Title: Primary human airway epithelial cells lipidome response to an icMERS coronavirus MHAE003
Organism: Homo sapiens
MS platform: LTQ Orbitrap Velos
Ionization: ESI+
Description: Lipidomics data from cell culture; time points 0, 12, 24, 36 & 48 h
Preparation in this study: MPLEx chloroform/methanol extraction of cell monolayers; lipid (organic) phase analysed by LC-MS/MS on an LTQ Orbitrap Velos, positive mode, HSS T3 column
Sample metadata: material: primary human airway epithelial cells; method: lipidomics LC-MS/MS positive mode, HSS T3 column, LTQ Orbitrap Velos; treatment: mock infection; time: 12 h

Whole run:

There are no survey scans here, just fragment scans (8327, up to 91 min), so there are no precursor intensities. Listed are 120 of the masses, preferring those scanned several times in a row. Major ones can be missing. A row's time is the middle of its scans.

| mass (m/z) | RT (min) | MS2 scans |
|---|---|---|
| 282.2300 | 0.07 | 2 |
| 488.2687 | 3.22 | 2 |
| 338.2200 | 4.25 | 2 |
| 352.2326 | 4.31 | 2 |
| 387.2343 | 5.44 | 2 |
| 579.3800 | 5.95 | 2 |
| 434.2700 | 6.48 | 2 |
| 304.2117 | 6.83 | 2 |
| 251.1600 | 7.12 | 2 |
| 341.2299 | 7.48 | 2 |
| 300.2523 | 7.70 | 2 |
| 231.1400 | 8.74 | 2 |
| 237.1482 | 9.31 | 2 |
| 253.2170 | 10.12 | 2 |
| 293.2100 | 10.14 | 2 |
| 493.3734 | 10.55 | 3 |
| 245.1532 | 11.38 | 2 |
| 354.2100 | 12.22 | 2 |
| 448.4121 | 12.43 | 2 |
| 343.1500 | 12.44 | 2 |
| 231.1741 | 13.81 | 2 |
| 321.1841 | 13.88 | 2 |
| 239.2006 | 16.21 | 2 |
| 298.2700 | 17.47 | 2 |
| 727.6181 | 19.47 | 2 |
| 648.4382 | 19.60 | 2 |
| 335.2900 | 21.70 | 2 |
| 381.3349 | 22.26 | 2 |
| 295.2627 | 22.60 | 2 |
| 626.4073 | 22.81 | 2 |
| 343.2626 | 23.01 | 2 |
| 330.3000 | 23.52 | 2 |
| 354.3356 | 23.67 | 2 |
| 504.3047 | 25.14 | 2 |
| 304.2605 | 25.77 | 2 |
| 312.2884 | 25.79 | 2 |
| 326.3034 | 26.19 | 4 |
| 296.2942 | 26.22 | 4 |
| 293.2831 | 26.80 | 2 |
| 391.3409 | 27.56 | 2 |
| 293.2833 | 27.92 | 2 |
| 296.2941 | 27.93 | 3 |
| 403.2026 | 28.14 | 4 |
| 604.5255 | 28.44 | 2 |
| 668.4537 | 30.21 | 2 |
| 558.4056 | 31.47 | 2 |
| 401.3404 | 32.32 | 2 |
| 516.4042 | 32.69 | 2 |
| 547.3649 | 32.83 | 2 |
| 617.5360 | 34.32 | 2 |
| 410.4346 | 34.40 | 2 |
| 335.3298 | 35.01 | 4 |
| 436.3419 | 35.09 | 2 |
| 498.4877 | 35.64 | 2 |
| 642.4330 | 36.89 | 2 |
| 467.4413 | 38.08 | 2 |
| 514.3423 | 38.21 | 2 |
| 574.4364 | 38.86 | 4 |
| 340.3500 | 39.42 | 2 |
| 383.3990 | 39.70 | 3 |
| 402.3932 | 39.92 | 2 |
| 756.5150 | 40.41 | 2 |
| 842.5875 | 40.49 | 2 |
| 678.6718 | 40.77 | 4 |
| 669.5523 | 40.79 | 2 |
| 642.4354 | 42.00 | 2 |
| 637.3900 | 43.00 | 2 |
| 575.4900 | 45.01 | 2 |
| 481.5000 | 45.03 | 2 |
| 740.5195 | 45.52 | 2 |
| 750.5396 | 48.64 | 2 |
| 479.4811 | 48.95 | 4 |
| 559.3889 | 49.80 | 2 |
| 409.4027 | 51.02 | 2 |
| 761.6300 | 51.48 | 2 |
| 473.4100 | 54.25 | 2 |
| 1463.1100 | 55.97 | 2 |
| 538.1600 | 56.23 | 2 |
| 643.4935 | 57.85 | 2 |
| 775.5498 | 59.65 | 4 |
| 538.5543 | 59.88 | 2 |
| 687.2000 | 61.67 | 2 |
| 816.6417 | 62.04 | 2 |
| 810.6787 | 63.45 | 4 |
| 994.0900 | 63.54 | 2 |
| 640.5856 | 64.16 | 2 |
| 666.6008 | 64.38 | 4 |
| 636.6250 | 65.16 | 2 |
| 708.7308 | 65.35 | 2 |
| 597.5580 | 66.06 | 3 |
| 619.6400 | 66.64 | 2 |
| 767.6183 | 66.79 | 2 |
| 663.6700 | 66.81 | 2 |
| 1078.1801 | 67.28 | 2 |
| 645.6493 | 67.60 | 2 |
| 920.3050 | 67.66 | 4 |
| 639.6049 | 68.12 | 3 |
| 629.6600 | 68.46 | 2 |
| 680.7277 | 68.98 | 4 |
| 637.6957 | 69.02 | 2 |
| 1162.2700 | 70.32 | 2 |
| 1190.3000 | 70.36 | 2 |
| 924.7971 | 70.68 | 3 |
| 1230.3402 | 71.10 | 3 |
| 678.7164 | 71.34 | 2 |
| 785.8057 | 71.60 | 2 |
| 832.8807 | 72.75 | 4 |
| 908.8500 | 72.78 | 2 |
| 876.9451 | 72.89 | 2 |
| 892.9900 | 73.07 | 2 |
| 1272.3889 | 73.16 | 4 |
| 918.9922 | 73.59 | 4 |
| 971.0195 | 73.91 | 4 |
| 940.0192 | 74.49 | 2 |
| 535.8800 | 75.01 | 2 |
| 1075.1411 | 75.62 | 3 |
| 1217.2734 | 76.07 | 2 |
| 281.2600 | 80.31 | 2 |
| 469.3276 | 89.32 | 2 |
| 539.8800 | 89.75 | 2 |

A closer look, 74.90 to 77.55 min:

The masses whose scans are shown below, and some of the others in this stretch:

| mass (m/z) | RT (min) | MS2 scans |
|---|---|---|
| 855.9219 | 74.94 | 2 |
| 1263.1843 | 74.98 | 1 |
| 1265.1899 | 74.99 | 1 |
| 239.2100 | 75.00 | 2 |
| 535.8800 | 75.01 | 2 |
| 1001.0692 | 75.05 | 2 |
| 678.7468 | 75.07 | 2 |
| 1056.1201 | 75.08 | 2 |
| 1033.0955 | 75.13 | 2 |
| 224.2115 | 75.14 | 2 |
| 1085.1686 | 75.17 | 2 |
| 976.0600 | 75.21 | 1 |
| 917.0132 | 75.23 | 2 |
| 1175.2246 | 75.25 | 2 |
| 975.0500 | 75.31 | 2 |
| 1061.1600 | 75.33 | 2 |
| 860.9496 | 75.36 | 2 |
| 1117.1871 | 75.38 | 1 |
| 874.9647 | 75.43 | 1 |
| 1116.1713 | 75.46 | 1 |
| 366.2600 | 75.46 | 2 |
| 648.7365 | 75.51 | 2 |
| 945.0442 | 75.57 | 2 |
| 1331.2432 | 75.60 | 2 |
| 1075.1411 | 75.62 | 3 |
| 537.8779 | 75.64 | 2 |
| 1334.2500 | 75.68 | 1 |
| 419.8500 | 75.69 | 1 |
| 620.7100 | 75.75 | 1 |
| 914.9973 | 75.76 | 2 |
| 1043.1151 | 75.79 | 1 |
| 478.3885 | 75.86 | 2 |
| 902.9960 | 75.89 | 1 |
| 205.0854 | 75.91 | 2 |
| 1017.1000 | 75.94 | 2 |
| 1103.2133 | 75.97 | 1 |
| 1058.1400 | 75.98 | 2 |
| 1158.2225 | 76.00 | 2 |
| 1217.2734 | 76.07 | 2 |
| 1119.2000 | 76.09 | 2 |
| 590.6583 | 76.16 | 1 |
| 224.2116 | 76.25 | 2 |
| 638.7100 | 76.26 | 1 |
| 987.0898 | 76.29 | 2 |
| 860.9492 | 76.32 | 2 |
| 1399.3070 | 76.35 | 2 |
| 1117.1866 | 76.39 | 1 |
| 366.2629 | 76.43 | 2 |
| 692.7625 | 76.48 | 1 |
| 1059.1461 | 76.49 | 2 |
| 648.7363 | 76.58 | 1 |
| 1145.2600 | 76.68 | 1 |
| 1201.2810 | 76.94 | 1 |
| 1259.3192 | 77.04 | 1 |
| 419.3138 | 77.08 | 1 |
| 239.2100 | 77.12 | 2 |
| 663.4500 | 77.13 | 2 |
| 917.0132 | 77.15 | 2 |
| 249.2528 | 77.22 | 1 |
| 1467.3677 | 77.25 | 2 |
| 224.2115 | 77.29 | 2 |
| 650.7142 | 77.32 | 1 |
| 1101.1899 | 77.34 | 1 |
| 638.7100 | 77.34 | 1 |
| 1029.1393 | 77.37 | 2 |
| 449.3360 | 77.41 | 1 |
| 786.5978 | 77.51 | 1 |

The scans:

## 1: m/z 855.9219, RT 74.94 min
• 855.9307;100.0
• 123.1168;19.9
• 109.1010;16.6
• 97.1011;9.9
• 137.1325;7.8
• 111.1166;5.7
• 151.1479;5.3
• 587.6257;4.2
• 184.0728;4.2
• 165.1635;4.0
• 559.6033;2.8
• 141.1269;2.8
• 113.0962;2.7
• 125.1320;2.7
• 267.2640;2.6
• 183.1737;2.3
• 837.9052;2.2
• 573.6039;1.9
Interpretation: Small ions: 165.1635 C12H21+, 151.1479 C11H19+, 137.1325 C10H17+, 125.1320 C9H17+, 123.1168 C9H15+, 113.0962 C7H13O+, 111.1166 C8H15+, 109.1010 C8H13+, 97.1011 C7H13+. No formula scored well. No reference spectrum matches.

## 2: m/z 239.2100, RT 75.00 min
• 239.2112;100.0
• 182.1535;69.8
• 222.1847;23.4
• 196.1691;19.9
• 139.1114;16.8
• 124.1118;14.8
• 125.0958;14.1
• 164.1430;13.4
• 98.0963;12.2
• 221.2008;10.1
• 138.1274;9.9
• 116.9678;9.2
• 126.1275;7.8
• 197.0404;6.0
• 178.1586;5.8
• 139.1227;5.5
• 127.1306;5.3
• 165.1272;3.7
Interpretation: Ion C14H27N2O+, likely [M+H]+ of C14H26N2O; structure open.
Fragment ions:
- 98.0963 C6H12N+
- 124.1118 C8H14N+
- 125.0958 C8H13O+
- 126.1275 C8H16N+
- 138.1274 C9H16N+
- 139.1114 C9H15O+
- 139.1227 C8H15N2+
- 164.1430 C11H18N+ (loss of C3H9NO)
- 165.1272 C11H17O+ (loss of C3H10N2)
- 178.1586 C12H20N+ (loss of C2H7NO)
- 182.1535 C11H20NO+ (loss of C3H7N)
- 196.1691 C12H22NO+ (loss of C2H5N)
- 221.2008 C14H25N2+ (loss of H2O)
- 222.1847 C14H24NO+ (loss of NH3)
- 239.2112 precursor

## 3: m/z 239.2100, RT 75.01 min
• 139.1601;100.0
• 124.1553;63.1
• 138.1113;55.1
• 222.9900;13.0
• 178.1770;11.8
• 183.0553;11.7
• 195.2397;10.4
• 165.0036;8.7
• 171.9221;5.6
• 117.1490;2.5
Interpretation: Composition C14H27N2O+; not identified further. A better scan would help confirm this. Some main peaks are unassigned, so the spectrum may be mixed.

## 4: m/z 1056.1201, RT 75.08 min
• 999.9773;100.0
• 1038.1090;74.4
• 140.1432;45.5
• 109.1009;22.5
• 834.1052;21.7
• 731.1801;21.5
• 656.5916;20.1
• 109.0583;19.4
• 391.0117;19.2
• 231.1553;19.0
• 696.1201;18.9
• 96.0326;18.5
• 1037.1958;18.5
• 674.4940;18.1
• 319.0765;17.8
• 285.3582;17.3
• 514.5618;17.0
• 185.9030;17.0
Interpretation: Neutral losses: H2O to 1038.1090. Small ions: 140.1432 C9H18N+, 109.1009 C8H13+. No formula scored well. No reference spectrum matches.

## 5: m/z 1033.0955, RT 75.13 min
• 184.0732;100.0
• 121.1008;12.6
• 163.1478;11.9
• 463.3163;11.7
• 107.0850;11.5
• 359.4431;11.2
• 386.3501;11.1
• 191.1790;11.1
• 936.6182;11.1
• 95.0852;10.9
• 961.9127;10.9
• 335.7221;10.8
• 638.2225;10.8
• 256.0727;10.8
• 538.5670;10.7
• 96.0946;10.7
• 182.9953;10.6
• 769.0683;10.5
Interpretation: Small ions: 163.1478 C12H19+, 121.1008 C9H13+, 107.0850 C8H11+, 95.0852 C7H11+. No formula scored well. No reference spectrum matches.

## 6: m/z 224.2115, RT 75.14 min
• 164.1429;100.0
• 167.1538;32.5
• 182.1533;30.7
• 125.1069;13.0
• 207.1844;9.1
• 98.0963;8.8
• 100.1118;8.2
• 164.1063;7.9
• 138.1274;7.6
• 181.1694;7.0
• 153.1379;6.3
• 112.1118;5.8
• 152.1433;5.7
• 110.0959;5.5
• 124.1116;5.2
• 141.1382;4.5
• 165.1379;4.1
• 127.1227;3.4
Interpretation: Ion C13H26N3+, likely [M+H]+ of C13H25N3; structure open.
Chance of each structure for C13H25N3 [M+H]+:
- CC(C)C1N2CC3(C)CN1CC(C)(C2)C3N: 11%
- not listed: 89%
Fragment ions:
- 98.0963 C6H12N+
- 100.1118 C6H14N+
- 110.0959 C7H12N+
- 112.1118 C7H14N+
- 124.1116 C8H14N+
- 125.1069 C7H13N2+ (loss of C6H13N)
- 138.1274 C9H16N+ (loss of C4H10N2)
- 141.1382 C8H17N2+ (loss of C5H9N)
- 152.1433 C10H18N+ (loss of C3H8N2)
- 153.1379 C9H17N2+ (loss of C4H9N)
- 164.1429 C11H18N+ (loss of C2H8N2)
- 165.1379 C10H17N2+ (loss of C3H9N)
- 167.1538 C10H19N2+ (loss of C3H7N)
- 181.1694 C11H21N2+ (loss of C2H5N)
- 207.1844 C13H23N2+ (loss of NH3)

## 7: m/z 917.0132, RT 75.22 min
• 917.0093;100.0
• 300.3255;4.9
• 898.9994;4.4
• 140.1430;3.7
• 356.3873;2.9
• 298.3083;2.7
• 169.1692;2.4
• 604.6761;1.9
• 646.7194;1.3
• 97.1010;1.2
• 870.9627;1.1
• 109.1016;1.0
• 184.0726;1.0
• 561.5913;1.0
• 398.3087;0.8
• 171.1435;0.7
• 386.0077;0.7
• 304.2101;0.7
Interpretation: Small ions: 169.1692 C10H21N2+, 140.1430 C9H18N+, 109.1016 C8H13+, 97.1010 C7H13+. No formula scored well. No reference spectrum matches.

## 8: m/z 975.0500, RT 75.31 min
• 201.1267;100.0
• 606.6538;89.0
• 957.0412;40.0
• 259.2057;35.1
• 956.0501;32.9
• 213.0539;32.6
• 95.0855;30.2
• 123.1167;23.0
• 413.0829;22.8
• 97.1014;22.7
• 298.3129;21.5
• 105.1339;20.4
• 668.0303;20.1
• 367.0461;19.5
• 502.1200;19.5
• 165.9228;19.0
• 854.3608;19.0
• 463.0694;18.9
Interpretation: Neutral losses: H2O to 957.0412. Small ions: 123.1167 C9H15+, 97.1014 C7H13+, 95.0855 C7H11+. No formula scored well. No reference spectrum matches.

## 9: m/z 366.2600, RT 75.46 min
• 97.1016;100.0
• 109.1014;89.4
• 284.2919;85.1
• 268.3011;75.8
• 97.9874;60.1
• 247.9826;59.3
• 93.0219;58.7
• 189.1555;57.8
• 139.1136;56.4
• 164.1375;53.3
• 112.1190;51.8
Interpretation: Ion formula probably C21H36NO4+. A better scan would help confirm this.

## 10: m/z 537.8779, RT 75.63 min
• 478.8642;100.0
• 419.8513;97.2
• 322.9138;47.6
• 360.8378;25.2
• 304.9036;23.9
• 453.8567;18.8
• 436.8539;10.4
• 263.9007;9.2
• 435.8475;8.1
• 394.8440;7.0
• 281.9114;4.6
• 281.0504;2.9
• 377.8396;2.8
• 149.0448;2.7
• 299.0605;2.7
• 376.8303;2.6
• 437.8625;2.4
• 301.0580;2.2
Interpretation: Likely inorganic or metal-containing ion.

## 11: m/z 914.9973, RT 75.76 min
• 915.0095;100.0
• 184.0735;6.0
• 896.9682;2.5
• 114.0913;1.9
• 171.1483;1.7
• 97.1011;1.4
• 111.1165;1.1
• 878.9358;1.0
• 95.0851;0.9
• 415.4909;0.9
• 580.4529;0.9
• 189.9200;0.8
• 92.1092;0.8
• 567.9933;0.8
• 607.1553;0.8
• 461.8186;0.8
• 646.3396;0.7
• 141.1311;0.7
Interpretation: Small ions: 111.1165 C8H15+, 97.1011 C7H13+, 95.0851 C7H11+. No formula scored well. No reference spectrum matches.

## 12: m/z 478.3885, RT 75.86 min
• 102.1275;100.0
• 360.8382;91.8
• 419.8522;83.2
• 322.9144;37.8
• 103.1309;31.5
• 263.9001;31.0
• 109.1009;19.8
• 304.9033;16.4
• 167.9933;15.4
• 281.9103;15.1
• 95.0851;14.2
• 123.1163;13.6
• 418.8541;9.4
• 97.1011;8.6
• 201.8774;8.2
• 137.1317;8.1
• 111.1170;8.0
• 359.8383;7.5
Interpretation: Small ions: 137.1317 C10H17+, 123.1163 C9H15+, 111.1170 C8H15+, 109.1009 C8H13+, 102.1275 C6H16N+, 97.1011 C7H13+, 95.0851 C7H11+. No formula scored well. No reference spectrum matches.

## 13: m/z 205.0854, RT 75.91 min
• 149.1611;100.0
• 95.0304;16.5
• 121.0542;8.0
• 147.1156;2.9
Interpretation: Ion formula probably C12H13O3+. A better scan would help confirm this. Some main peaks are unassigned, so the spectrum may be mixed.

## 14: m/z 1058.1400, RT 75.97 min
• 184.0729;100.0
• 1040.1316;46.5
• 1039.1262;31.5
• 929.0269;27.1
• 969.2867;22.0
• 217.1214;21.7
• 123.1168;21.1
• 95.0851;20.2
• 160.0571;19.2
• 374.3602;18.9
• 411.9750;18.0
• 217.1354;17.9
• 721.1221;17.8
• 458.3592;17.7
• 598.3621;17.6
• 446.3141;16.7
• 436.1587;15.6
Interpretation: Neutral losses: H2O to 1040.1316. Small ions: 123.1168 C9H15+, 95.0851 C7H11+. No formula scored well. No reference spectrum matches.

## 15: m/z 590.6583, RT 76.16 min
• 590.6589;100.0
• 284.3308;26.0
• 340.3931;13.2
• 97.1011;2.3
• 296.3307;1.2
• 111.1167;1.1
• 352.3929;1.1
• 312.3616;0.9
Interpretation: Composition C41H84N+; not identified further. Likely class: Organonitrogen compounds.
Chance of each structure for C41H84N [M]+:
- [(Z)-docos-13-enyl]-heptadecyl-dimethylazanium, CCCCCCCCC=CCCCCCCCCCCCC[N+](C)(C)CCCCCCCCCCCCCCCCC: 20%
- not listed: 80%
Fragment ions:
- 97.1011 C7H13+
- 111.1167 C8H15+
- 284.3308 C19H42N+
- 296.3307 C20H42N+
- 340.3931 C23H50N+
- 352.3929 C24H50N+
- 590.6589 precursor

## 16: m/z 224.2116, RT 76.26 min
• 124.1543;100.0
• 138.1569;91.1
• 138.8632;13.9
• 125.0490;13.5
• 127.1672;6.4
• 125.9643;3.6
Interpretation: Composition C13H26N3+; not identified further. A better scan would help confirm this. Some main peaks are unassigned, so the spectrum may be mixed.

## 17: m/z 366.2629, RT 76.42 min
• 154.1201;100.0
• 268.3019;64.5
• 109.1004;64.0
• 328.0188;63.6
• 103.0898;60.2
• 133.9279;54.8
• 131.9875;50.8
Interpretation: Ion formula probably C21H36NO4+. A better scan would help confirm this.

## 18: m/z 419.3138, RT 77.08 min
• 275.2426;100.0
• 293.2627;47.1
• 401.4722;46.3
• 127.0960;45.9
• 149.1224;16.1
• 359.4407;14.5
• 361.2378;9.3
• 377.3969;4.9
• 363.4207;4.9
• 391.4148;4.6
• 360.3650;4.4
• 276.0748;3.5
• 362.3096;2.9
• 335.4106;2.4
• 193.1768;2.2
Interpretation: Ion formula probably C26H43O4+. A better scan would help confirm this. Some main peaks are unassigned, so the spectrum may be mixed.

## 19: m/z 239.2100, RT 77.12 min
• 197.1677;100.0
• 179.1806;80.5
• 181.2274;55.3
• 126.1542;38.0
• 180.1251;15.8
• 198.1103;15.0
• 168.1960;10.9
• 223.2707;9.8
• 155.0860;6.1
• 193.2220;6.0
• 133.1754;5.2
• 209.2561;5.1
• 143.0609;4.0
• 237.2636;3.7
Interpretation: Composition C14H27N2O+; not identified further. A better scan would help confirm this. Some main peaks are unassigned, so the spectrum may be mixed.

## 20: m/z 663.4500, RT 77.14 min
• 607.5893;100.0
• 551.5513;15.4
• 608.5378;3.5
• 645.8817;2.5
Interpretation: Composition C42H64O4P+; not identified further. A better scan would help confirm this. Some main peaks are unassigned, so the spectrum may be mixed.

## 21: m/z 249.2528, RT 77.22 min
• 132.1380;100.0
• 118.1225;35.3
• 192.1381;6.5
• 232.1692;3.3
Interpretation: Small ions: 132.1380 C7H18NO+, 118.1225 C6H16NO+. No formula scored well. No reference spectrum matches.

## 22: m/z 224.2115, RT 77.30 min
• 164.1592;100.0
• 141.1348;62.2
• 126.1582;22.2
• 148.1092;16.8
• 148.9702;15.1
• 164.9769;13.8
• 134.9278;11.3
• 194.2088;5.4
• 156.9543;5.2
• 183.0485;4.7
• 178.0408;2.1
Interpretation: Composition C13H26N3+; not identified further. A better scan would help confirm this. Some main peaks are unassigned, so the spectrum may be mixed.

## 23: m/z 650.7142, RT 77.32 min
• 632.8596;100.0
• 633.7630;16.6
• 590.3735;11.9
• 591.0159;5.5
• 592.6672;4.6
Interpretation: Likely inorganic or metal-containing ion.

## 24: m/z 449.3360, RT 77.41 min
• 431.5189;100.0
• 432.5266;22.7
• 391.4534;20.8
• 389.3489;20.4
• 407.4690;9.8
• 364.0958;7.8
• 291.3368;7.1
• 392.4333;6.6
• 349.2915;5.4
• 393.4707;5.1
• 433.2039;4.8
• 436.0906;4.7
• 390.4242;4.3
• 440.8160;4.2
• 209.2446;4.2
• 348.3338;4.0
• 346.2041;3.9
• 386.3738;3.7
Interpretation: Ion formula probably C26H45N2O4+. A better scan would help confirm this.

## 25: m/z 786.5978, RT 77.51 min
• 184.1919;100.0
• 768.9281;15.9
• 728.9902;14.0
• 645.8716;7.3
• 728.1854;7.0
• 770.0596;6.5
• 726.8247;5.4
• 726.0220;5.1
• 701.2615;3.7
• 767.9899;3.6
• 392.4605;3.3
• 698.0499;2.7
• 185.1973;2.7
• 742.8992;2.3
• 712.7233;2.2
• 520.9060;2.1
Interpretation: Ion formula probably C44H85NO8P+. Some main peaks are unassigned, so the spectrum may be mixed.

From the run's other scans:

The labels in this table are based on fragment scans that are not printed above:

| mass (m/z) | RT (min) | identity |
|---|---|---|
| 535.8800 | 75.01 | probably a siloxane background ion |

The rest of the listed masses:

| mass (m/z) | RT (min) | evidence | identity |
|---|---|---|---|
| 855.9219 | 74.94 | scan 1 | unknown |
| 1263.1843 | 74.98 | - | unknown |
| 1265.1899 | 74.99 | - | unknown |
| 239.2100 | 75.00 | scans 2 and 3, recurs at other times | probably C14H26N2O [M+H]+ (perhaps background, or a peak's tail) |
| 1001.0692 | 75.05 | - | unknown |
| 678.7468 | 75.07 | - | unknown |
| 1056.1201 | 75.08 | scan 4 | unknown |
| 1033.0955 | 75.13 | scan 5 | unknown |
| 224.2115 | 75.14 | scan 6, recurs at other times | probably C13H25N3 [M+H]+ (perhaps background, or a peak's tail) |
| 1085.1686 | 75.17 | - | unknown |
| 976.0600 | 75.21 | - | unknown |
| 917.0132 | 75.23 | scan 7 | unknown |
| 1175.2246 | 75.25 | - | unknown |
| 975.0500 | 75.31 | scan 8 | unknown |
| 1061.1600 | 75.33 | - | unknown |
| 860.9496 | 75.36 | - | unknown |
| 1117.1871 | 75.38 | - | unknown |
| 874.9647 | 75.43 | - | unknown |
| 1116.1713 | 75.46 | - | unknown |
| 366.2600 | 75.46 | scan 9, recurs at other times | tentatively C21H36NO4+ (perhaps background, or a peak's tail) |
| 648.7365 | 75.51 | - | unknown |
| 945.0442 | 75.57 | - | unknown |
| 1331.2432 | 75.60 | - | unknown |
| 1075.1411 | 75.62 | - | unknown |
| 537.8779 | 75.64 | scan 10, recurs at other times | probably an inorganic or metal-containing ion (perhaps background, or a peak's tail) |
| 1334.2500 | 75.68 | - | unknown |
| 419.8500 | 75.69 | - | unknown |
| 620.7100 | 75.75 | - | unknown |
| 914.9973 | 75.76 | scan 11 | unknown |
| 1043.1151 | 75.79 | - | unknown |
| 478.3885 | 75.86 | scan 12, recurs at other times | unknown (perhaps background, or a peak's tail) |
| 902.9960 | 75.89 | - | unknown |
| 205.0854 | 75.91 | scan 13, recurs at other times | tentatively C12H13O3+ (the spectrum may be mixed) (perhaps background, or a peak's tail) |
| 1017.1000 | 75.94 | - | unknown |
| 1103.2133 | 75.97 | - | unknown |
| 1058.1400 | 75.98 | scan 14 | unknown |
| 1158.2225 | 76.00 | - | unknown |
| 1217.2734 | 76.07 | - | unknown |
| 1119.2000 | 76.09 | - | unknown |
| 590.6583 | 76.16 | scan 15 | C41H84N+ |
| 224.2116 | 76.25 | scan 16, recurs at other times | probably C13H26N3+ (the spectrum may be mixed) (perhaps background, or a peak's tail) |
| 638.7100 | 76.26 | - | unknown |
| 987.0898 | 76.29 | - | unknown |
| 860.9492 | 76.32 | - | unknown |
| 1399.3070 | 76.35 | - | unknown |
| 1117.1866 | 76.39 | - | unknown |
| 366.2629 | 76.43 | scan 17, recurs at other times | tentatively C21H36NO4+ (perhaps background, or a peak's tail) |
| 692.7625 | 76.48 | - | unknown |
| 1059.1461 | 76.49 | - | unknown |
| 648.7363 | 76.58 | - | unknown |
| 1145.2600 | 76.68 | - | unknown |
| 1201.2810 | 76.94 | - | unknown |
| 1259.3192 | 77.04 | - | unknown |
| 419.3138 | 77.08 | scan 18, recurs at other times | tentatively C26H43O4+ (the spectrum may be mixed) (perhaps background, or a peak's tail) |
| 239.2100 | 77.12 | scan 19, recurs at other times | probably C14H27N2O+ (the spectrum may be mixed) (perhaps background, or a peak's tail) |
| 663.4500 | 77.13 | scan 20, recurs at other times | probably C42H64O4P+ (the spectrum may be mixed) (perhaps background, or a peak's tail) |
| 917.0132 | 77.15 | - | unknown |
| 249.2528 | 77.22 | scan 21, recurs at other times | unknown (perhaps background, or a peak's tail) |
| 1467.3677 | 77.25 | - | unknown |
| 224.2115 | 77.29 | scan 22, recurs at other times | probably C13H26N3+ (the spectrum may be mixed) (perhaps background, or a peak's tail) |
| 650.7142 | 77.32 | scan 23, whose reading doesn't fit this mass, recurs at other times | unknown (perhaps background, or a peak's tail) |
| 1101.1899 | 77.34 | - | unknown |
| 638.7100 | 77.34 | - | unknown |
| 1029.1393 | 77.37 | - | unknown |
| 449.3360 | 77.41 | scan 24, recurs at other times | tentatively C26H45N2O4+ (perhaps background, or a peak's tail) |
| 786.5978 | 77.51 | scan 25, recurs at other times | tentatively C44H85NO8P+ (the spectrum may be mixed) (perhaps background, or a peak's tail) |